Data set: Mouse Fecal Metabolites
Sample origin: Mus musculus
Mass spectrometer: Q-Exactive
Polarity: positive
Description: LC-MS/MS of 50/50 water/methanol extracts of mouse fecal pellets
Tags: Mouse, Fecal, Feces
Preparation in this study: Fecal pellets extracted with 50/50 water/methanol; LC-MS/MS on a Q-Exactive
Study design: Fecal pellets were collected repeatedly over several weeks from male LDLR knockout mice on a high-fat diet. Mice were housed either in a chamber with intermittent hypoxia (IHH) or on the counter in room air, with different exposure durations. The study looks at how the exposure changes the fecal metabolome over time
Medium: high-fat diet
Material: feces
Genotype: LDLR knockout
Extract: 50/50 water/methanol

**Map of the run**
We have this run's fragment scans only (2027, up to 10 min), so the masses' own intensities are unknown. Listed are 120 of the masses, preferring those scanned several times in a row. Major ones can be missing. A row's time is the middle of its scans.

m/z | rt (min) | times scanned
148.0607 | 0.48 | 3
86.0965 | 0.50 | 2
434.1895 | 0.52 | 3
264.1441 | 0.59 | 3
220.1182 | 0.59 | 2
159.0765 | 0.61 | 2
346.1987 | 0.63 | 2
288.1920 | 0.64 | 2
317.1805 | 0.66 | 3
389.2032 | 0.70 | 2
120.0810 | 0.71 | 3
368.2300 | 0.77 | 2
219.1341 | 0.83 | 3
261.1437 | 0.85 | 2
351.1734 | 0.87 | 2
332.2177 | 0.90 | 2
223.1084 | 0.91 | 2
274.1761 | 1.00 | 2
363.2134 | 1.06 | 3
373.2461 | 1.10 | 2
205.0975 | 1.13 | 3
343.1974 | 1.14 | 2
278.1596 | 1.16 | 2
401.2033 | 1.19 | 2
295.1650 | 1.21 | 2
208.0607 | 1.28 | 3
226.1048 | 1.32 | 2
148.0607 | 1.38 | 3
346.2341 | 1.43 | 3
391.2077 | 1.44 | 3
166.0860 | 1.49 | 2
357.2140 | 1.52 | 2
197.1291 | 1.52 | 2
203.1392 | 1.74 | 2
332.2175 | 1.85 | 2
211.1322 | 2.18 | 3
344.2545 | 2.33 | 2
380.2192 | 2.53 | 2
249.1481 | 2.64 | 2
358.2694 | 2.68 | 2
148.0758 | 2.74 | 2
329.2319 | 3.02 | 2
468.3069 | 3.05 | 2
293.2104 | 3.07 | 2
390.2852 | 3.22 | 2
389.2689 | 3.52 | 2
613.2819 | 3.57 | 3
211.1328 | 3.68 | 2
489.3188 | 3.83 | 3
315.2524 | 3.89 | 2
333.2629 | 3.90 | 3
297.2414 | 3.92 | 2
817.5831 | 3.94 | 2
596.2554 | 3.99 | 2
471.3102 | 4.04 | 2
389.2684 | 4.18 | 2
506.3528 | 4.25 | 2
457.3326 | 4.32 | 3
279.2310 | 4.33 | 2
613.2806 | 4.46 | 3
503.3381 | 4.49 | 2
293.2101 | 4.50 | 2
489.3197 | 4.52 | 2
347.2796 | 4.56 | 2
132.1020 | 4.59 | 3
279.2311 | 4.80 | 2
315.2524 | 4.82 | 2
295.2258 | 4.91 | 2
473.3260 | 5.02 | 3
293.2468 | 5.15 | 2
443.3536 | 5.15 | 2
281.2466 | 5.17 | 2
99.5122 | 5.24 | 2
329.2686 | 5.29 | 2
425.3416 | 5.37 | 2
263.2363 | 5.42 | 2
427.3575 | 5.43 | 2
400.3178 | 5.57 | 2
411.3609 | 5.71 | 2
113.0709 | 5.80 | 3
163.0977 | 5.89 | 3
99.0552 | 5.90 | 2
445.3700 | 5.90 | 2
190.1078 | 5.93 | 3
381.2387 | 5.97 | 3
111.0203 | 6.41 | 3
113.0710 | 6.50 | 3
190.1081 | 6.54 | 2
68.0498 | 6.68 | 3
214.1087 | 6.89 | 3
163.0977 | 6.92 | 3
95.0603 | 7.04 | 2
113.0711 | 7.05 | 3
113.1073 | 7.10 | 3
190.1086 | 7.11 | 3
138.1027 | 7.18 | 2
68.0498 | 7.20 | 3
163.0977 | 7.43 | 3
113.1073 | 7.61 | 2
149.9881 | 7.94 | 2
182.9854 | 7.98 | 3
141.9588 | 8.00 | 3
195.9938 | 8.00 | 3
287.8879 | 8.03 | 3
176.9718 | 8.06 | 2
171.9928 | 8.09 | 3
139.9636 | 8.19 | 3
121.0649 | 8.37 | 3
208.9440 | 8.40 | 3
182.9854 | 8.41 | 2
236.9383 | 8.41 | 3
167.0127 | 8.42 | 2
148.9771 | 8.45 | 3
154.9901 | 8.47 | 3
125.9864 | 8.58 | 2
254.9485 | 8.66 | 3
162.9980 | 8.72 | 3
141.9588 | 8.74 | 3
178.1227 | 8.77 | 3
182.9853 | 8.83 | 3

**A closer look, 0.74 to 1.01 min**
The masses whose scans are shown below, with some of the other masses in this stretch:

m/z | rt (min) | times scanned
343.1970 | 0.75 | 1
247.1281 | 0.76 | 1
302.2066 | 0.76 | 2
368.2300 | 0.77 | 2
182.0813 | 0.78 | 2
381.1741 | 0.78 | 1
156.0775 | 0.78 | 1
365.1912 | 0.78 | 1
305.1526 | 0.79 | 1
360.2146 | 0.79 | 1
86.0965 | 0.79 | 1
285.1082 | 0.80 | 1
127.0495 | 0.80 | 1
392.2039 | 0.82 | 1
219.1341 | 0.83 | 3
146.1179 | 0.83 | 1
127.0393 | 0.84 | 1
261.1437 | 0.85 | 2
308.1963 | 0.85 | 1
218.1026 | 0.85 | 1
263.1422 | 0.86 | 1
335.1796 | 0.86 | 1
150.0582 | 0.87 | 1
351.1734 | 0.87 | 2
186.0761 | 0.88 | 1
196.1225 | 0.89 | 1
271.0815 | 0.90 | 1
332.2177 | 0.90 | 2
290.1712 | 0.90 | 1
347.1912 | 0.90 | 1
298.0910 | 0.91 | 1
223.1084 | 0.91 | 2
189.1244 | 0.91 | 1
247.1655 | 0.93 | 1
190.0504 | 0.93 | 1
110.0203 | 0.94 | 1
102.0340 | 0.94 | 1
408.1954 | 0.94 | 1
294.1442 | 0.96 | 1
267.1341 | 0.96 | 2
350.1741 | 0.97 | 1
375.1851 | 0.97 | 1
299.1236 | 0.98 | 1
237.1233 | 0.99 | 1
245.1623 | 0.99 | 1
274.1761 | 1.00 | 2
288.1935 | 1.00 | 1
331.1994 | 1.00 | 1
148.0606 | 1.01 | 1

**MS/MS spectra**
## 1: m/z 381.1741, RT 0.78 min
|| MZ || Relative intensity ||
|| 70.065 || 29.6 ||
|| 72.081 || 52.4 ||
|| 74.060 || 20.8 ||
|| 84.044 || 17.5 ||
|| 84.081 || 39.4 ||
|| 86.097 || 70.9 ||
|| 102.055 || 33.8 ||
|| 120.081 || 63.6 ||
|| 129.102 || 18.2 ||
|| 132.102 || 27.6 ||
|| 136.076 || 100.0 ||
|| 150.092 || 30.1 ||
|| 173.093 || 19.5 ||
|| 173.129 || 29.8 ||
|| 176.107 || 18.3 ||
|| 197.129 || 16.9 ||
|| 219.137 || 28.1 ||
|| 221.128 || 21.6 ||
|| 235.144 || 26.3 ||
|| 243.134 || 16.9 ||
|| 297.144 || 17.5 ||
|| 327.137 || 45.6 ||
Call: Fragments with one fitting formula: 120.081 C8H10N+, 102.055 C4H8NO2+, 86.097 C5H12N+, 84.081 C5H10N+, 84.044 C4H6NO+, 74.060 C3H8NO+, 72.081 C4H10N+, 70.065 C4H8N+. Commonly read as 120.081 (phenylalanine immonium), 86.097 (leucine or isoleucine immonium), 84.081 (lysine or pipecolate immonium), though other structures fit. Formula: undetermined. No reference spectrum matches.

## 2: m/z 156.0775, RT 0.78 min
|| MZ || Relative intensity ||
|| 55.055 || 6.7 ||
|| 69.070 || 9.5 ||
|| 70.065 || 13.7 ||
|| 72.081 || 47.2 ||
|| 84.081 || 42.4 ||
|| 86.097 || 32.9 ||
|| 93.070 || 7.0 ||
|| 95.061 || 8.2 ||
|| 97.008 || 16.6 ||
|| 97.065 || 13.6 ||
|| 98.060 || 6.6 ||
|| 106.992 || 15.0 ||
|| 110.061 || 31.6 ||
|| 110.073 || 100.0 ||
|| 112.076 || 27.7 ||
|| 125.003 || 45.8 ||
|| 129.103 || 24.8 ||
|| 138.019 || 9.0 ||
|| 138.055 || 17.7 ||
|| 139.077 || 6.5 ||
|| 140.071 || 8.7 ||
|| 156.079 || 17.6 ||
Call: [M+H]+ of C6H9N3O2, probably histidine, NC(Cc1c[nH]cn1)C(=O)O.

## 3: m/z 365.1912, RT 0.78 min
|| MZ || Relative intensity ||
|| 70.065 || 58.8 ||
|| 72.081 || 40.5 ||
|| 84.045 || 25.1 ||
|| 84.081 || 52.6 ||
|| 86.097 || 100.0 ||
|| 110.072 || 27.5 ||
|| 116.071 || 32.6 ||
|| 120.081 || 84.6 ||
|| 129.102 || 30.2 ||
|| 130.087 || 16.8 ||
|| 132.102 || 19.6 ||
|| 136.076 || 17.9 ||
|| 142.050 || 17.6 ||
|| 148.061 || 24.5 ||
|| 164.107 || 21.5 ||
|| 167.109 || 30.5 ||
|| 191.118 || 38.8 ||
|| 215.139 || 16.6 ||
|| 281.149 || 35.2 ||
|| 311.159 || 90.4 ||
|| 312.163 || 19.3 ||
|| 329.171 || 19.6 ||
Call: Best ion formula, uncertain: C15H29N2O8+. A better scan would help confirm this.
Fragment ions: 329.171: C15H25N2O6+; 311.159: C15H23N2O5+; 281.149: C14H21N2O4+; 215.139: C10H19N2O3+; 191.118: C11H15N2O+; 164.107: C10H14NO+; 148.061: C5H10NO4+; 142.050: C6H8NO3+; 136.076: C8H10NO+; 132.102: C6H14NO2+; 130.087: C6H12NO2+; 129.102: C6H13N2O+; 120.081: C8H10N+; 116.071: C5H10NO2+; 86.097: C5H12N+; 84.081: C5H10N+; 84.045: C4H6NO+; 72.081: C4H10N+; 70.065: C4H8N+

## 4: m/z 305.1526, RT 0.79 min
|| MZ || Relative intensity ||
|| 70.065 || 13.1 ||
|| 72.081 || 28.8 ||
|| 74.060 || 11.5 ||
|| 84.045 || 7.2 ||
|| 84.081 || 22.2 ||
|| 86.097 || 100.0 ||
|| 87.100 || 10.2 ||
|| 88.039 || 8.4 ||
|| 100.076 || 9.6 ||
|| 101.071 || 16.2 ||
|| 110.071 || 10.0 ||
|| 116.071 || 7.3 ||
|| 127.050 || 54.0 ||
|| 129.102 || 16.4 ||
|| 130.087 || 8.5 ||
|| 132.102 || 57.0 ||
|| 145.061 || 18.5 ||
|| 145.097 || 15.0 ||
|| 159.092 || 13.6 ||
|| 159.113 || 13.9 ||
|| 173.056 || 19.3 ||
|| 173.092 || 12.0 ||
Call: Fragments with one fitting formula: 116.071 C5H10NO2+, 101.071 C4H9N2O+, 88.039 C3H6NO2+, 86.097 C5H12N+, 84.081 C5H10N+, 84.045 C4H6NO+, 74.060 C3H8NO+, 72.081 C4H10N+, 70.065 C4H8N+. Commonly read as 86.097 (leucine or isoleucine immonium), 84.081 (lysine or pipecolate immonium), though other structures fit. Tentative formulas, best first: C13H25N2O4S+, score 0.16. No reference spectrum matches.

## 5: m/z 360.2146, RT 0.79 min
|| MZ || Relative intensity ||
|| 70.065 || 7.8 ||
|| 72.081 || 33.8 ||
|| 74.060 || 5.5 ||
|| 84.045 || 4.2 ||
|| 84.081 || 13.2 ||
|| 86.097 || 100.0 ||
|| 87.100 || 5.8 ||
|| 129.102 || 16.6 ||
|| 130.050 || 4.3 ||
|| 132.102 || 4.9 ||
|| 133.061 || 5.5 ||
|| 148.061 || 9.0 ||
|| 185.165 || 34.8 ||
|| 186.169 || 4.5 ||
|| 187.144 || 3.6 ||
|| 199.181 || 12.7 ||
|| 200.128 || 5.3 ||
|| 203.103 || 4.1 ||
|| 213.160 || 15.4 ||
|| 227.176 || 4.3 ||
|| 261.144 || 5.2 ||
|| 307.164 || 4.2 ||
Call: [M+H]+ of C16H29N3O6; a weak lead is Leu-Val-Glu, CC(C)CC(N)C(=O)NC(C(=O)NC(CCC(=O)O)C(=O)O)C(C)C or something close to it. Likely class: Polypeptides.
Fragment ions: 307.164: C16H23N2O4+; 261.144: C11H21N2O5+; 227.176: C12H23N2O2+; 213.160: C11H21N2O2+; 203.103: C8H15N2O4+; 200.128: C10H18NO3+; 199.181: C11H23N2O+; 185.165: C10H21N2O+; 148.061: C5H10NO4+; 133.061: C4H9N2O3+; 132.102: C6H14NO2+; 130.050: C5H8NO3+; 129.102: C6H13N2O+; 86.097: C5H12N+; 84.081: C5H10N+; 84.045: C4H6NO+; 74.060: C3H8NO+; 72.081: C4H10N+; 70.065: C4H8N+
Possible structures for C16H29N3O6 [M+H]+ (probability): Leu-Val-Glu, CC(C)CC(N)C(=O)NC(C(=O)NC(CCC(=O)O)C(=O)O)C(C)C (0.08); Val-Leu-Glu, CC(C)CC(NC(=O)C(N)C(C)C)C(=O)NC(CCC(=O)O)C(=O)O (0.06); other (0.86)

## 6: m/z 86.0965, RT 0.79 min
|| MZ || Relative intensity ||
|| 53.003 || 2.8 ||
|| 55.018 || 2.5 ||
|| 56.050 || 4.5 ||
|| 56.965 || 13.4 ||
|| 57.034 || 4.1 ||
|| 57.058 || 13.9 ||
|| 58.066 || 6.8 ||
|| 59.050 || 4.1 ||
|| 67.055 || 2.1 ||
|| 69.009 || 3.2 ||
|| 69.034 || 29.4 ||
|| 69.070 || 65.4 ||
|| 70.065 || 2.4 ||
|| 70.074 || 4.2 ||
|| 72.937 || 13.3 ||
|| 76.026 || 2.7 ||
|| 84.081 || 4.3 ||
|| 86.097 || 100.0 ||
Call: Ion C5H12N+, likely [M+H]+ of C5H11N; structure open.
Fragment ions: 86.097: C5H12N+ (precursor); 69.070: C5H9+; 58.066: C3H8N+; 56.050: C3H6N+
Possible structures for C5H11N [M+H]+ (probability): Piperidine, C1CCNCC1 (0.16); pentan-2-imine, CCCC(C)=N (0.04); 2-Methylpyrrolidine, CC1CCCN1 (0.03); other (0.77)

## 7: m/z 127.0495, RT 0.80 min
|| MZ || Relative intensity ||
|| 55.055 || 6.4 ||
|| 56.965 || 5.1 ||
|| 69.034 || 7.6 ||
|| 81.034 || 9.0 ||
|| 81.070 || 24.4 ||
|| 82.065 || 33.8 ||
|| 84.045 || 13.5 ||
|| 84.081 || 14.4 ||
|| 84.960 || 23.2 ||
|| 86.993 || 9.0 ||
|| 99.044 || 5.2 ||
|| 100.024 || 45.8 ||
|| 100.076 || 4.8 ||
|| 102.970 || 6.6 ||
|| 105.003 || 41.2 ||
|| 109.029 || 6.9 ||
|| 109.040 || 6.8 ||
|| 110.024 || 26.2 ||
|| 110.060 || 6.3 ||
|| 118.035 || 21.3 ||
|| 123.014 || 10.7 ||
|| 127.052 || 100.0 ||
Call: Losses from the precursor: NH3 to 110.024, H2O to 109.040, HNCO to 84.045. Fragments with one fitting formula: 110.024 C5H4NO2+, 84.045 C4H6NO+, 55.055 C4H7+. Commonly read as 84.045 (glutamate or glutamine fragment), though other structures fit. Formula: undetermined. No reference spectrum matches.

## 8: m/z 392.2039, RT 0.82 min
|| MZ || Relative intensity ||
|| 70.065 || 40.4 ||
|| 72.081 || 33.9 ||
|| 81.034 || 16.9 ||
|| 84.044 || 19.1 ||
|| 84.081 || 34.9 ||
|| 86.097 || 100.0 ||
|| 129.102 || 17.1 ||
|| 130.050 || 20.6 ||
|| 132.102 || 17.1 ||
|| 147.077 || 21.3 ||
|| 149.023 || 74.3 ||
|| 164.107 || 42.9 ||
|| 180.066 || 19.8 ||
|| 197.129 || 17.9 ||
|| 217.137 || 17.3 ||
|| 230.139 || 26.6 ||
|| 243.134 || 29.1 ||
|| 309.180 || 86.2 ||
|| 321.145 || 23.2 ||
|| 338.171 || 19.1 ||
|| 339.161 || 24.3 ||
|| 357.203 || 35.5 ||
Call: Losses from the precursor: 3 H2O to 338.171. Fragments with one fitting formula: 130.050 C5H8NO3+, 86.097 C5H12N+, 84.081 C5H10N+, 84.044 C4H6NO+, 72.081 C4H10N+, 70.065 C4H8N+. Commonly read as 86.097 (leucine or isoleucine immonium), 84.081 (lysine or pipecolate immonium), 84.044 (glutamate or glutamine fragment), though other structures fit. Formula: undetermined. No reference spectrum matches.

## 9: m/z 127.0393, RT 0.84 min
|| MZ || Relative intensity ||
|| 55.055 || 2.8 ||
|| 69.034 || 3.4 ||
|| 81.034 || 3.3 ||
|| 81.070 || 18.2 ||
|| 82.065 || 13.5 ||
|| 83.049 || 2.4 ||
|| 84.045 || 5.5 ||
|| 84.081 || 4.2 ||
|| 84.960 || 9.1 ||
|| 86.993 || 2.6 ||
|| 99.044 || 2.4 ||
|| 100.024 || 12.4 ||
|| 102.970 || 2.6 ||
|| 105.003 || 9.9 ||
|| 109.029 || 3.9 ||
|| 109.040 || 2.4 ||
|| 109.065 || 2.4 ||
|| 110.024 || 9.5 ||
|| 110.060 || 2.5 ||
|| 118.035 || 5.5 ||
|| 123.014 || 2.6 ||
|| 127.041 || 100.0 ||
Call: Losses from the precursor: H2O to 109.029, CO to 99.044, CO2 to 83.049, CH2O2 to 81.034. Fragments with one fitting formula: 55.055 C4H7+. Formula: undetermined. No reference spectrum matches.

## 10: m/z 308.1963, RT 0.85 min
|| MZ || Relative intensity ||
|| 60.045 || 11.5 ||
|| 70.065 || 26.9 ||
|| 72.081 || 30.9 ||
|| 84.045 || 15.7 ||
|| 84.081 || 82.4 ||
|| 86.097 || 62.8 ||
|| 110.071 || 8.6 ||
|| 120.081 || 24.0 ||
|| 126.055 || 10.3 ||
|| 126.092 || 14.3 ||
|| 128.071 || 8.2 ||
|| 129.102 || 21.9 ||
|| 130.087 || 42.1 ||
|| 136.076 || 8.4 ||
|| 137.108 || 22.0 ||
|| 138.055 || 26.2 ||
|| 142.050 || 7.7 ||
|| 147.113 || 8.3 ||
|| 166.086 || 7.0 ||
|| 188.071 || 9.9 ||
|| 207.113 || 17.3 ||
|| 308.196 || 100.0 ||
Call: Ion C16H26N3O3+, likely [M+H]+ of C16H25N3O3; structure open.
Fragment ions: 308.196: C16H26N3O3+ (precursor); 207.113: C11H15N2O2+; 166.086: C9H12NO2+; 147.113: C6H15N2O2+; 142.050: C6H8NO3+; 138.055: C7H8NO2+; 137.108: C8H13N2+; 136.076: C8H10NO+; 130.087: C6H12NO2+; 129.102: C6H13N2O+; 128.071: C6H10NO2+; 126.092: C7H12NO+; 126.055: C6H8NO2+; 120.081: C8H10N+; 110.071: C5H8N3+; 86.097: C5H12N+; 84.081: C5H10N+; 84.045: C4H6NO+; 72.081: C4H10N+; 70.065: C4H8N+; 60.045: C2H6NO+

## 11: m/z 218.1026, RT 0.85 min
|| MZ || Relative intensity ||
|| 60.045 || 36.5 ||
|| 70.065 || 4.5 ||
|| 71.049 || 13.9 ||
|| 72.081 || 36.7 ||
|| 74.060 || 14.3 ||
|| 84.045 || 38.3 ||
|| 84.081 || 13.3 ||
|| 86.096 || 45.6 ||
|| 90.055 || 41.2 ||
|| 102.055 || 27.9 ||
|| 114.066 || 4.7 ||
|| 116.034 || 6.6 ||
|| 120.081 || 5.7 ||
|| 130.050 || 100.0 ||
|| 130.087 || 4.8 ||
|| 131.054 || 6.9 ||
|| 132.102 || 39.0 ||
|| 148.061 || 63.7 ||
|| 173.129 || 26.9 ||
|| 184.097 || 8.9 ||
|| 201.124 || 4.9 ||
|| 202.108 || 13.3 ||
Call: [M+H]+ of C9H15NO5; a weak lead is 2-(butanoylamino)pentanedioic acid, CCCC(=O)NC(CCC(=O)O)C(=O)O or something close to it. Likely class: Carboxylic acids and derivatives.
Fragment ions: 148.061: C5H10NO4+; 132.102: C6H14NO2+; 130.087: C6H12NO2+; 130.050: C5H8NO3+; 120.081: C8H10N+; 116.034: C4H6NO3+; 102.055: C4H8NO2+; 90.055: C3H8NO2+; 86.096: C5H12N+; 84.081: C5H10N+; 84.045: C4H6NO+; 74.060: C3H8NO+; 72.081: C4H10N+; 71.049: C4H7O+; 70.065: C4H8N+; 60.045: C2H6NO+
Possible structures for C9H15NO5 [M+H]+ (probability): 2-(butanoylamino)pentanedioic acid, CCCC(=O)NC(CCC(=O)O)C(=O)O (0.32); other (0.68)

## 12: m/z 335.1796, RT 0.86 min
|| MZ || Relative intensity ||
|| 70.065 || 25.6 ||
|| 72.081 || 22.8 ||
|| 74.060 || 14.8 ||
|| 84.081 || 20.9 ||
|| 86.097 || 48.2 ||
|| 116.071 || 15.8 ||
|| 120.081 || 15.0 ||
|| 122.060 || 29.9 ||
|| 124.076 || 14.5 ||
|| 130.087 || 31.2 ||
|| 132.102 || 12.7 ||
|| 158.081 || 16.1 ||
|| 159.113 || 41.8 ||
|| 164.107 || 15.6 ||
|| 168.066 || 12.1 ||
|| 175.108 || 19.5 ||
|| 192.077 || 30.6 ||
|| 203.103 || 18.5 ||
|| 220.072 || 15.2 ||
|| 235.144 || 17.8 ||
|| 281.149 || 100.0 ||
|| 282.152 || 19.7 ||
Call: Ion C14H27N2O7+, likely [M+H]+ of C14H26N2O7; structure open.
Fragment ions: 281.149: C14H21N2O4+; 235.144: C13H19N2O2+; 203.103: C8H15N2O4+; 175.108: C7H15N2O3+; 168.066: C8H10NO3+; 164.107: C10H14NO+; 159.113: C7H15N2O2+; 158.081: C7H12NO3+; 132.102: C6H14NO2+; 130.087: C6H12NO2+; 124.076: C7H10NO+; 122.060: C7H8NO+; 120.081: C8H10N+; 116.071: C5H10NO2+; 86.097: C5H12N+; 84.081: C5H10N+; 74.060: C3H8NO+; 72.081: C4H10N+; 70.065: C4H8N+

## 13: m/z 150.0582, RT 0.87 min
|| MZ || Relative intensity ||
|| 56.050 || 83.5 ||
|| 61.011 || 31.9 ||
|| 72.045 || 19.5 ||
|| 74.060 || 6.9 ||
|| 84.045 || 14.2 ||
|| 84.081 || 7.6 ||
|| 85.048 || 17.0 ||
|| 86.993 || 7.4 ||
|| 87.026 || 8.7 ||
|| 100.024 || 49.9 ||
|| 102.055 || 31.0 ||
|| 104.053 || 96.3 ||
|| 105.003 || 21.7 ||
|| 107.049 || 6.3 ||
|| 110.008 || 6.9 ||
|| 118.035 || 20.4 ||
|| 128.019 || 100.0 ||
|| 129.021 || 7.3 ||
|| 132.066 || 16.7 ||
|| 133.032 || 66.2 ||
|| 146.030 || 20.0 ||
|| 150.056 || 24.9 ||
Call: [M+H]+ of C5H11NO2S: Methionine, CSCCC(N)C(=O)O. Likely class: Carboxylic acids and derivatives.
Fragment ions: 133.032: C5H9O2S+; 104.053: C4H10NS+; 102.055: C4H8NO2+; 87.026: C4H7S+; 84.081: C5H10N+; 84.045: C4H6NO+; 74.060: C3H8NO+; 72.045: C3H6NO+; 61.011: C2H5S+; 56.050: C3H6N+
Possible structures for C5H11NO2S [M+H]+ (probability): Methionine, CSCCC(N)C(=O)O (0.96); other (0.04)

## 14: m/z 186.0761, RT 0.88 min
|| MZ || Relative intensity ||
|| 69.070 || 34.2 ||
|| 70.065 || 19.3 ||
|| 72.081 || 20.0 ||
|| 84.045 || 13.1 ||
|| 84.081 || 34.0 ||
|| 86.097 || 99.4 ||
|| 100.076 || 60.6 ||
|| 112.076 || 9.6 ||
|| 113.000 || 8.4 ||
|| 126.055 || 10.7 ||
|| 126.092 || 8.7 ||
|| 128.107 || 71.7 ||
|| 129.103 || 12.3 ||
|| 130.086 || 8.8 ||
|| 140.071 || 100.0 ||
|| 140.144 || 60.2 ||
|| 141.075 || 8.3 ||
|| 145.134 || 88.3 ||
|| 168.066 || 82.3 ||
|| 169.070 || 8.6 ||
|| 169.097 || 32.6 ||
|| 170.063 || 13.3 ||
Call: Ion C8H12NO4+, likely [M+H]+ of C8H11NO4; structure open.
Fragment ions: 168.066: C8H10NO3+; 140.071: C7H10NO2+; 130.086: C6H12NO2+; 126.055: C6H8NO2+; 112.076: C6H10NO+; 100.076: C5H10NO+; 86.097: C5H12N+; 84.081: C5H10N+; 84.045: C4H6NO+; 72.081: C4H10N+; 70.065: C4H8N+; 69.070: C5H9+

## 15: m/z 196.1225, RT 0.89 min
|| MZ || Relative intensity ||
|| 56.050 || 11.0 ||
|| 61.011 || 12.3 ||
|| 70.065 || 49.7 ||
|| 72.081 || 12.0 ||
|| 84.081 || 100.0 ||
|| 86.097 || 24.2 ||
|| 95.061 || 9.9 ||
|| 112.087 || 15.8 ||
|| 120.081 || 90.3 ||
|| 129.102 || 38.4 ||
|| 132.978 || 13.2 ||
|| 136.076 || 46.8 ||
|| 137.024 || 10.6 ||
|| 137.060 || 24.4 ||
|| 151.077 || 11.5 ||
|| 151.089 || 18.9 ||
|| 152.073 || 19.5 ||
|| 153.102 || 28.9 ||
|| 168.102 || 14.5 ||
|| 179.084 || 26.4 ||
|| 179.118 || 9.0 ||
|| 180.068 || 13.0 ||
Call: Fragments with one fitting formula: 120.081 C8H10N+, 86.097 C5H12N+, 72.081 C4H10N+. Commonly read as 120.081 (phenylalanine immonium), 86.097 (leucine or isoleucine immonium), though other structures fit. Formula: undetermined. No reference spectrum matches.

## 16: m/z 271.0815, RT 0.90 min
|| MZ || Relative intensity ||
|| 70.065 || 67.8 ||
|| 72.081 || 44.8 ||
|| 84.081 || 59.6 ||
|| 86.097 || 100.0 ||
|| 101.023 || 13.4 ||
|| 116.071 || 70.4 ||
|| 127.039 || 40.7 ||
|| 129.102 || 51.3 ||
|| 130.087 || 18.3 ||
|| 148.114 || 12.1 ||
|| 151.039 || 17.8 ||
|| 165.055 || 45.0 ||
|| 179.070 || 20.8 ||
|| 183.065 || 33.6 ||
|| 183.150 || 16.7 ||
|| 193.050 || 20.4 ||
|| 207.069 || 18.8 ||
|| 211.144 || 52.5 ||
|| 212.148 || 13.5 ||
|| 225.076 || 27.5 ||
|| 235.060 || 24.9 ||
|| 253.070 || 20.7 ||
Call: Losses from the precursor: H2O to 253.070, 2 H2O to 235.060, CH2O2 to 225.076. Fragments with one fitting formula: 116.071 C5H10NO2+, 101.023 C4H5O3+, 84.081 C5H10N+, 70.065 C4H8N+. Commonly read as 84.081 (lysine or pipecolate immonium), 70.065 (proline immonium), though other structures fit. Formula: undetermined. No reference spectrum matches.

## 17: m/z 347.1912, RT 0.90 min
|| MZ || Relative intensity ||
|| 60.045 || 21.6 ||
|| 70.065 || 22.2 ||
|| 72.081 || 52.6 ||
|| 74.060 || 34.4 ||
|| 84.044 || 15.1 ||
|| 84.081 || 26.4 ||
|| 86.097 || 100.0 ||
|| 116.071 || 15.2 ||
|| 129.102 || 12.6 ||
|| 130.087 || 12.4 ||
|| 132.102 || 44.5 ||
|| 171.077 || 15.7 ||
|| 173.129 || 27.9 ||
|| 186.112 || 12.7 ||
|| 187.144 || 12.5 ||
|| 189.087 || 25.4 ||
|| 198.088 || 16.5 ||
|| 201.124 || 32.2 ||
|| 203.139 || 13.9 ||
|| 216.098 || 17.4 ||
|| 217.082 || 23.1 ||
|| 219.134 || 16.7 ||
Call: Ion C14H27N4O6+, likely [M+H]+ of C14H26N4O6; structure open.
Fragment ions: 219.134: C9H19N2O4+; 217.082: C8H13N2O5+; 216.098: C8H14N3O4+; 203.139: C9H19N2O3+; 201.124: C9H17N2O3+; 198.088: C8H12N3O3+; 189.087: C7H13N2O4+; 187.144: C9H19N2O2+; 186.112: C9H16NO3+; 173.129: C8H17N2O2+; 171.077: C7H11N2O3+; 132.102: C6H14NO2+; 130.087: C6H12NO2+; 129.102: C6H13N2O+; 116.071: C5H10NO2+; 86.097: C5H12N+; 84.081: C5H10N+; 84.044: C4H6NO+; 74.060: C3H8NO+; 72.081: C4H10N+; 70.065: C4H8N+; 60.045: C2H6NO+

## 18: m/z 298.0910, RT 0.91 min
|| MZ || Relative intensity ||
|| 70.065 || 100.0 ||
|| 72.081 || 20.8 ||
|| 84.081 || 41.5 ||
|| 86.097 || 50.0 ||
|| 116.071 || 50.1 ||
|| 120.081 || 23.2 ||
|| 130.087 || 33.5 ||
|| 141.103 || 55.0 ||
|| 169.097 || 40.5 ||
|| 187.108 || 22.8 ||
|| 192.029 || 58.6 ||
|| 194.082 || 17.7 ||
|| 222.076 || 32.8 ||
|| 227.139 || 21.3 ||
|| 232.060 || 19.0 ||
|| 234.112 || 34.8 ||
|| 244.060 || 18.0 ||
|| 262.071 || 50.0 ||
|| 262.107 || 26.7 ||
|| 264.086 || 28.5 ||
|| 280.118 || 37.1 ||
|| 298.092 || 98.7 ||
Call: Likely metal adduct ion.

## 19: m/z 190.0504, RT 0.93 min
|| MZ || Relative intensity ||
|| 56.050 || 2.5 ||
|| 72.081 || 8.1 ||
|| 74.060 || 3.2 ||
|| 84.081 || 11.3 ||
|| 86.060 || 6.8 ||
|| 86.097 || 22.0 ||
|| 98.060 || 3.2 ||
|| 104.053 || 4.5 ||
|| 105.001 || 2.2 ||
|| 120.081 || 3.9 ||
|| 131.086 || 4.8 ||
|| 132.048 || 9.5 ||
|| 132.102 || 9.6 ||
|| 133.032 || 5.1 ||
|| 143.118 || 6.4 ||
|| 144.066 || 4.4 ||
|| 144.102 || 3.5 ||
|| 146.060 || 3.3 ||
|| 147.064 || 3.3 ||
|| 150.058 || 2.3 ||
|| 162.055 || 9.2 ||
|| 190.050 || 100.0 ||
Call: Best ion formula, uncertain: C10H8NO3+. Another ion of the same compound would help confirm this.

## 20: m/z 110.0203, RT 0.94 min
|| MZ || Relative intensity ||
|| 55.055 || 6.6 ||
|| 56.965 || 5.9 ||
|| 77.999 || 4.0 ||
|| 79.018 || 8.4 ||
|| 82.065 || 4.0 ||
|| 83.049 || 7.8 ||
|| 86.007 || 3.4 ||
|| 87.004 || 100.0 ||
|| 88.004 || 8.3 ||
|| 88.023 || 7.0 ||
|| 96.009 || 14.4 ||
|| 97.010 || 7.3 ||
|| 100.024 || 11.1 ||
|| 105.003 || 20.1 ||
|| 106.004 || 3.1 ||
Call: Likely inorganic or metal-containing ion.

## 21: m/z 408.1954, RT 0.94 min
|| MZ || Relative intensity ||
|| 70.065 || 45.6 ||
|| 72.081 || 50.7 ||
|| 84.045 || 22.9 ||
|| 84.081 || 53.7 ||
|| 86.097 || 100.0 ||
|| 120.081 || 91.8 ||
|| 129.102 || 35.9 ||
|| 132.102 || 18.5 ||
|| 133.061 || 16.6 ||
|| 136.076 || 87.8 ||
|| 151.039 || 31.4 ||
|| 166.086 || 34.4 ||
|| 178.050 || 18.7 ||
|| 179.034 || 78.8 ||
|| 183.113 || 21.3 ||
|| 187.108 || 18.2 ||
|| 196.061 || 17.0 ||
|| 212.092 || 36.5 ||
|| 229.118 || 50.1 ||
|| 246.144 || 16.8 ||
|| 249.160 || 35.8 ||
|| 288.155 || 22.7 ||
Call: Best ion formula, uncertain: C16H30N3O9+.
Fragment ions: 288.155: C12H22N3O5+; 249.160: C14H21N2O2+; 246.144: C10H20N3O4+; 229.118: C10H17N2O4+; 212.092: C10H14NO4+; 196.061: C9H10NO4+; 187.108: C8H15N2O3+; 183.113: C9H15N2O2+; 179.034: C9H7O4+; 178.050: C9H8NO3+; 166.086: C9H12NO2+; 151.039: C8H7O3+; 136.076: C8H10NO+; 133.061: C4H9N2O3+; 132.102: C6H14NO2+; 129.102: C6H13N2O+; 120.081: C8H10N+; 86.097: C5H12N+; 84.081: C5H10N+; 84.045: C4H6NO+; 72.081: C4H10N+; 70.065: C4H8N+

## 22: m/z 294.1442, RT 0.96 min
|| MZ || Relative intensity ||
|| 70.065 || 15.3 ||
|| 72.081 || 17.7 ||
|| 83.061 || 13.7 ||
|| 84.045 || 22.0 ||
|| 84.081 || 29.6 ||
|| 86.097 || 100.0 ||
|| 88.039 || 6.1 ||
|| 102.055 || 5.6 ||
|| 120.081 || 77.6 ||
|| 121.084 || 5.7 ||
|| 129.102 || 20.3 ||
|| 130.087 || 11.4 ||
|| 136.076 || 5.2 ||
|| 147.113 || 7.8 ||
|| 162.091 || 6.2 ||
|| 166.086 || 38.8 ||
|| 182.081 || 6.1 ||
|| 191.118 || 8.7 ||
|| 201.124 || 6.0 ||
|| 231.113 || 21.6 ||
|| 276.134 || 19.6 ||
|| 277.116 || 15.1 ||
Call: [M+H]+ of C14H19N3O4; a weak lead is Gln-Phe, NC(=O)CCC(N)C(=O)NC(Cc1ccccc1)C(=O)O or something close to it. Likely class: Carboxylic acids and derivatives.
Fragment ions: 276.134: C14H18N3O3+; 231.113: C13H15N2O2+; 201.124: C9H17N2O3+; 191.118: C11H15N2O+; 182.081: C9H12NO3+; 166.086: C9H12NO2+; 162.091: C10H12NO+; 147.113: C6H15N2O2+; 136.076: C8H10NO+; 130.087: C6H12NO2+; 129.102: C6H13N2O+; 120.081: C8H10N+; 102.055: C4H8NO2+; 88.039: C3H6NO2+; 86.097: C5H12N+; 84.081: C5H10N+; 84.045: C4H6NO+; 83.061: C4H7N2+; 72.081: C4H10N+; 70.065: C4H8N+
Possible structures for C14H19N3O4 [M+H]+ (probability): Gln-Phe, NC(=O)CCC(N)C(=O)NC(Cc1ccccc1)C(=O)O (0.42); Phe-Gln, NC(=O)CCC(NC(=O)C(N)Cc1ccccc1)C(=O)O (0.03); other (0.55)

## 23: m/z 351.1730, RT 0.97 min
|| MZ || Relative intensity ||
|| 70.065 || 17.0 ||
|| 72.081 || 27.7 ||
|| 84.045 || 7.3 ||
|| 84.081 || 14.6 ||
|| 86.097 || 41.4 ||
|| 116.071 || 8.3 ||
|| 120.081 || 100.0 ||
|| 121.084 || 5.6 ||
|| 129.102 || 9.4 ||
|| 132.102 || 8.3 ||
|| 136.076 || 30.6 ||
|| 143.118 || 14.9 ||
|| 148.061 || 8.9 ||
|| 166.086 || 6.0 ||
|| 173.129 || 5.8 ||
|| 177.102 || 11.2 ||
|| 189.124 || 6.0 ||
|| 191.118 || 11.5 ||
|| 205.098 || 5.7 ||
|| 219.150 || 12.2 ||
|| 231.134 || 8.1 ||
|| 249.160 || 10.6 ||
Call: Ion C14H27N2O8+, likely [M+H]+ of C14H26N2O8; structure open. A better scan would help confirm this.
Fragment ions: 231.134: C10H19N2O4+; 219.150: C13H19N2O+; 205.098: C11H13N2O2+; 191.118: C11H15N2O+; 189.124: C8H17N2O3+; 177.102: C10H13N2O+; 173.129: C8H17N2O2+; 166.086: C9H12NO2+; 148.061: C5H10NO4+; 143.118: C7H15N2O+; 136.076: C8H10NO+; 132.102: C6H14NO2+; 129.102: C6H13N2O+; 120.081: C8H10N+; 116.071: C5H10NO2+; 86.097: C5H12N+; 84.081: C5H10N+; 84.045: C4H6NO+; 72.081: C4H10N+; 70.065: C4H8N+

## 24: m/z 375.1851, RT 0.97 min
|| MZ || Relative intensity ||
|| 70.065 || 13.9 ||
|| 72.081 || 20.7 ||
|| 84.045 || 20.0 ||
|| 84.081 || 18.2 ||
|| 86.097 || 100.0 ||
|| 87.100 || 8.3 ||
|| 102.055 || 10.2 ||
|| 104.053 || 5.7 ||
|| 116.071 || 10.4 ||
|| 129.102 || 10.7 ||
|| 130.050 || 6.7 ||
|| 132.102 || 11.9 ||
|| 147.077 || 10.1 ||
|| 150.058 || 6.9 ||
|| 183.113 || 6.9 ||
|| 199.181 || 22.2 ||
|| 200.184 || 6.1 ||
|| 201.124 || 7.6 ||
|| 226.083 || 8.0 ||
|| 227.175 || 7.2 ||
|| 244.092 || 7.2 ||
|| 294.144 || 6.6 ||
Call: [M+H]+ of C15H26N4O7; a weak lead is Glu-Asn-Ile, CCC(C)C(NC(=O)C(CC(N)=O)NC(=O)C(N)CCC(=O)O)C(=O)O or something close to it.
Fragment ions: 294.144: C14H20N3O4+; 244.092: C9H14N3O5+; 227.175: C12H23N2O2+; 226.083: C9H12N3O4+; 201.124: C9H17N2O3+; 199.181: C11H23N2O+; 183.113: C9H15N2O2+; 147.077: C5H11N2O3+; 132.102: C6H14NO2+; 130.050: C5H8NO3+; 129.102: C6H13N2O+; 116.071: C5H10NO2+; 102.055: C4H8NO2+; 86.097: C5H12N+; 84.081: C5H10N+; 84.045: C4H6NO+; 72.081: C4H10N+; 70.065: C4H8N+

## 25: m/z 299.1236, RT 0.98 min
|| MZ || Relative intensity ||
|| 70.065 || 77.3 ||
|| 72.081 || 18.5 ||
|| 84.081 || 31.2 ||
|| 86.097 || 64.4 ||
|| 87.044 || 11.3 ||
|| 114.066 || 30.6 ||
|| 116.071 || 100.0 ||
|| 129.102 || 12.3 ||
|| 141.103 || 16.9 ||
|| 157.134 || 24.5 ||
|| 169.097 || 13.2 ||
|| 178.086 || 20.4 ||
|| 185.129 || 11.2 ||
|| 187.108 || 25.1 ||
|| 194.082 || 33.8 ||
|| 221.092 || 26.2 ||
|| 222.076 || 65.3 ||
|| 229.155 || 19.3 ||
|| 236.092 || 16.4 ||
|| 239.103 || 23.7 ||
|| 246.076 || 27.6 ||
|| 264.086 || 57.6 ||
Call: Best ion formula, uncertain: C13H19N2O6+.
Fragment ions: 264.086: C13H14NO5+; 246.076: C13H12NO4+; 239.103: C11H15N2O4+; 236.092: C12H14NO4+; 222.076: C11H12NO4+; 221.092: C11H13N2O3+; 194.082: C10H12NO3+; 187.108: C8H15N2O3+; 185.129: C9H17N2O2+; 178.086: C10H12NO2+; 169.097: C8H13N2O2+; 141.103: C7H13N2O+; 129.102: C6H13N2O+; 116.071: C5H10NO2+; 87.044: C4H7O2+; 86.097: C5H12N+; 84.081: C5H10N+; 72.081: C4H10N+; 70.065: C4H8N+
Possible structures for C13H15NO6 [M+NH4]+ (probability): O=C(O)CCc1cc(O)c2n(c1=O)C(C(=O)O)CCC2 (0.16); other (0.84)

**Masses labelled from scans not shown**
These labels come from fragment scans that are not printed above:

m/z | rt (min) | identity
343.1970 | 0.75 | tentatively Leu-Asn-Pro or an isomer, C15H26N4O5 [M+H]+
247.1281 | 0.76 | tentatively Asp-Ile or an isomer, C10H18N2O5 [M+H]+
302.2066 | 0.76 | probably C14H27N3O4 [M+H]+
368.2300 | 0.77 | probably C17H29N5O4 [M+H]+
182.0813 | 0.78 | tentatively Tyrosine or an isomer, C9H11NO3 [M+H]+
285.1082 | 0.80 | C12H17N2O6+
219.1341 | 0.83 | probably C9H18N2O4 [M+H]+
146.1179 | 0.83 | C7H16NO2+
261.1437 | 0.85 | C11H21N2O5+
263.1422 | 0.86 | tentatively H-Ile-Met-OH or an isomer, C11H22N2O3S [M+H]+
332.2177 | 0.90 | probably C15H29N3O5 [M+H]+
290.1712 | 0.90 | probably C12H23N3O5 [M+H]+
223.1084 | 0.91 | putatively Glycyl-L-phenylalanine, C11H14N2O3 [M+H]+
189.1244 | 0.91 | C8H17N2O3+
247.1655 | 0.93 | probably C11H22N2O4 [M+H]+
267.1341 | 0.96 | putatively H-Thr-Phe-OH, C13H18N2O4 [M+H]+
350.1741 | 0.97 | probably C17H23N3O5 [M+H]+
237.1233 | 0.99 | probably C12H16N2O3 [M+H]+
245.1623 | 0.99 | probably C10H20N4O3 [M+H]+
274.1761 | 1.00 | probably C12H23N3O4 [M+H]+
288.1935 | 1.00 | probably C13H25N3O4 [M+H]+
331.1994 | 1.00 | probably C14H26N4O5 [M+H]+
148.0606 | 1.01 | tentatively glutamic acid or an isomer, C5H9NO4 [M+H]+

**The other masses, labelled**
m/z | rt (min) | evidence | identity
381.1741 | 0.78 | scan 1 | unassigned
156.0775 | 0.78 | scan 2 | likely histidine, C6H9N3O2 [M+H]+
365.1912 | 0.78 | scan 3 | tentatively C15H29N2O8+
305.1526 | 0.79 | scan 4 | unassigned
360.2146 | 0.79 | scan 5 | tentatively Leu-Val-Glu or an isomer, C16H29N3O6 [M+H]+
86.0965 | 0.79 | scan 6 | probably C5H11N [M+H]+
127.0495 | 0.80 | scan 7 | unassigned
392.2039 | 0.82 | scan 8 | unassigned
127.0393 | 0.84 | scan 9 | unassigned
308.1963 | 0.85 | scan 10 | probably C16H25N3O3 [M+H]+
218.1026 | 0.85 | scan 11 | tentatively 2-(butanoylamino)pentanedioic acid or an isomer, C9H15NO5 [M+H]+
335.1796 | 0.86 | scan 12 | probably C14H26N2O7 [M+H]+
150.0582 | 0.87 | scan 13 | Methionine, C5H11NO2S [M+H]+
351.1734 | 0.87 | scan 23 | probably C14H26N2O8 [M+H]+
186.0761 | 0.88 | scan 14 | probably C8H11NO4 [M+H]+
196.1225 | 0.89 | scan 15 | unassigned
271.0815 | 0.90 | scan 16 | unassigned
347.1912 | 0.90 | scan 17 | probably C14H26N4O6 [M+H]+
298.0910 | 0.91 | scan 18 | probably a metal adduct ion
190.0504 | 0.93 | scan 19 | tentatively C10H8NO3+
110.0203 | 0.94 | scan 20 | probably an inorganic or metal-containing ion
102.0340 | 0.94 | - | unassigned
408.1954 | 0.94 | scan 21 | tentatively C16H30N3O9+
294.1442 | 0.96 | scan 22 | tentatively Gln-Phe or an isomer, C14H19N3O4 [M+H]+
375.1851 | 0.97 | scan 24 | tentatively Glu-Asn-Ile or an isomer, C15H26N4O7 [M+H]+
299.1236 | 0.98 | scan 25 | tentatively C13H19N2O6+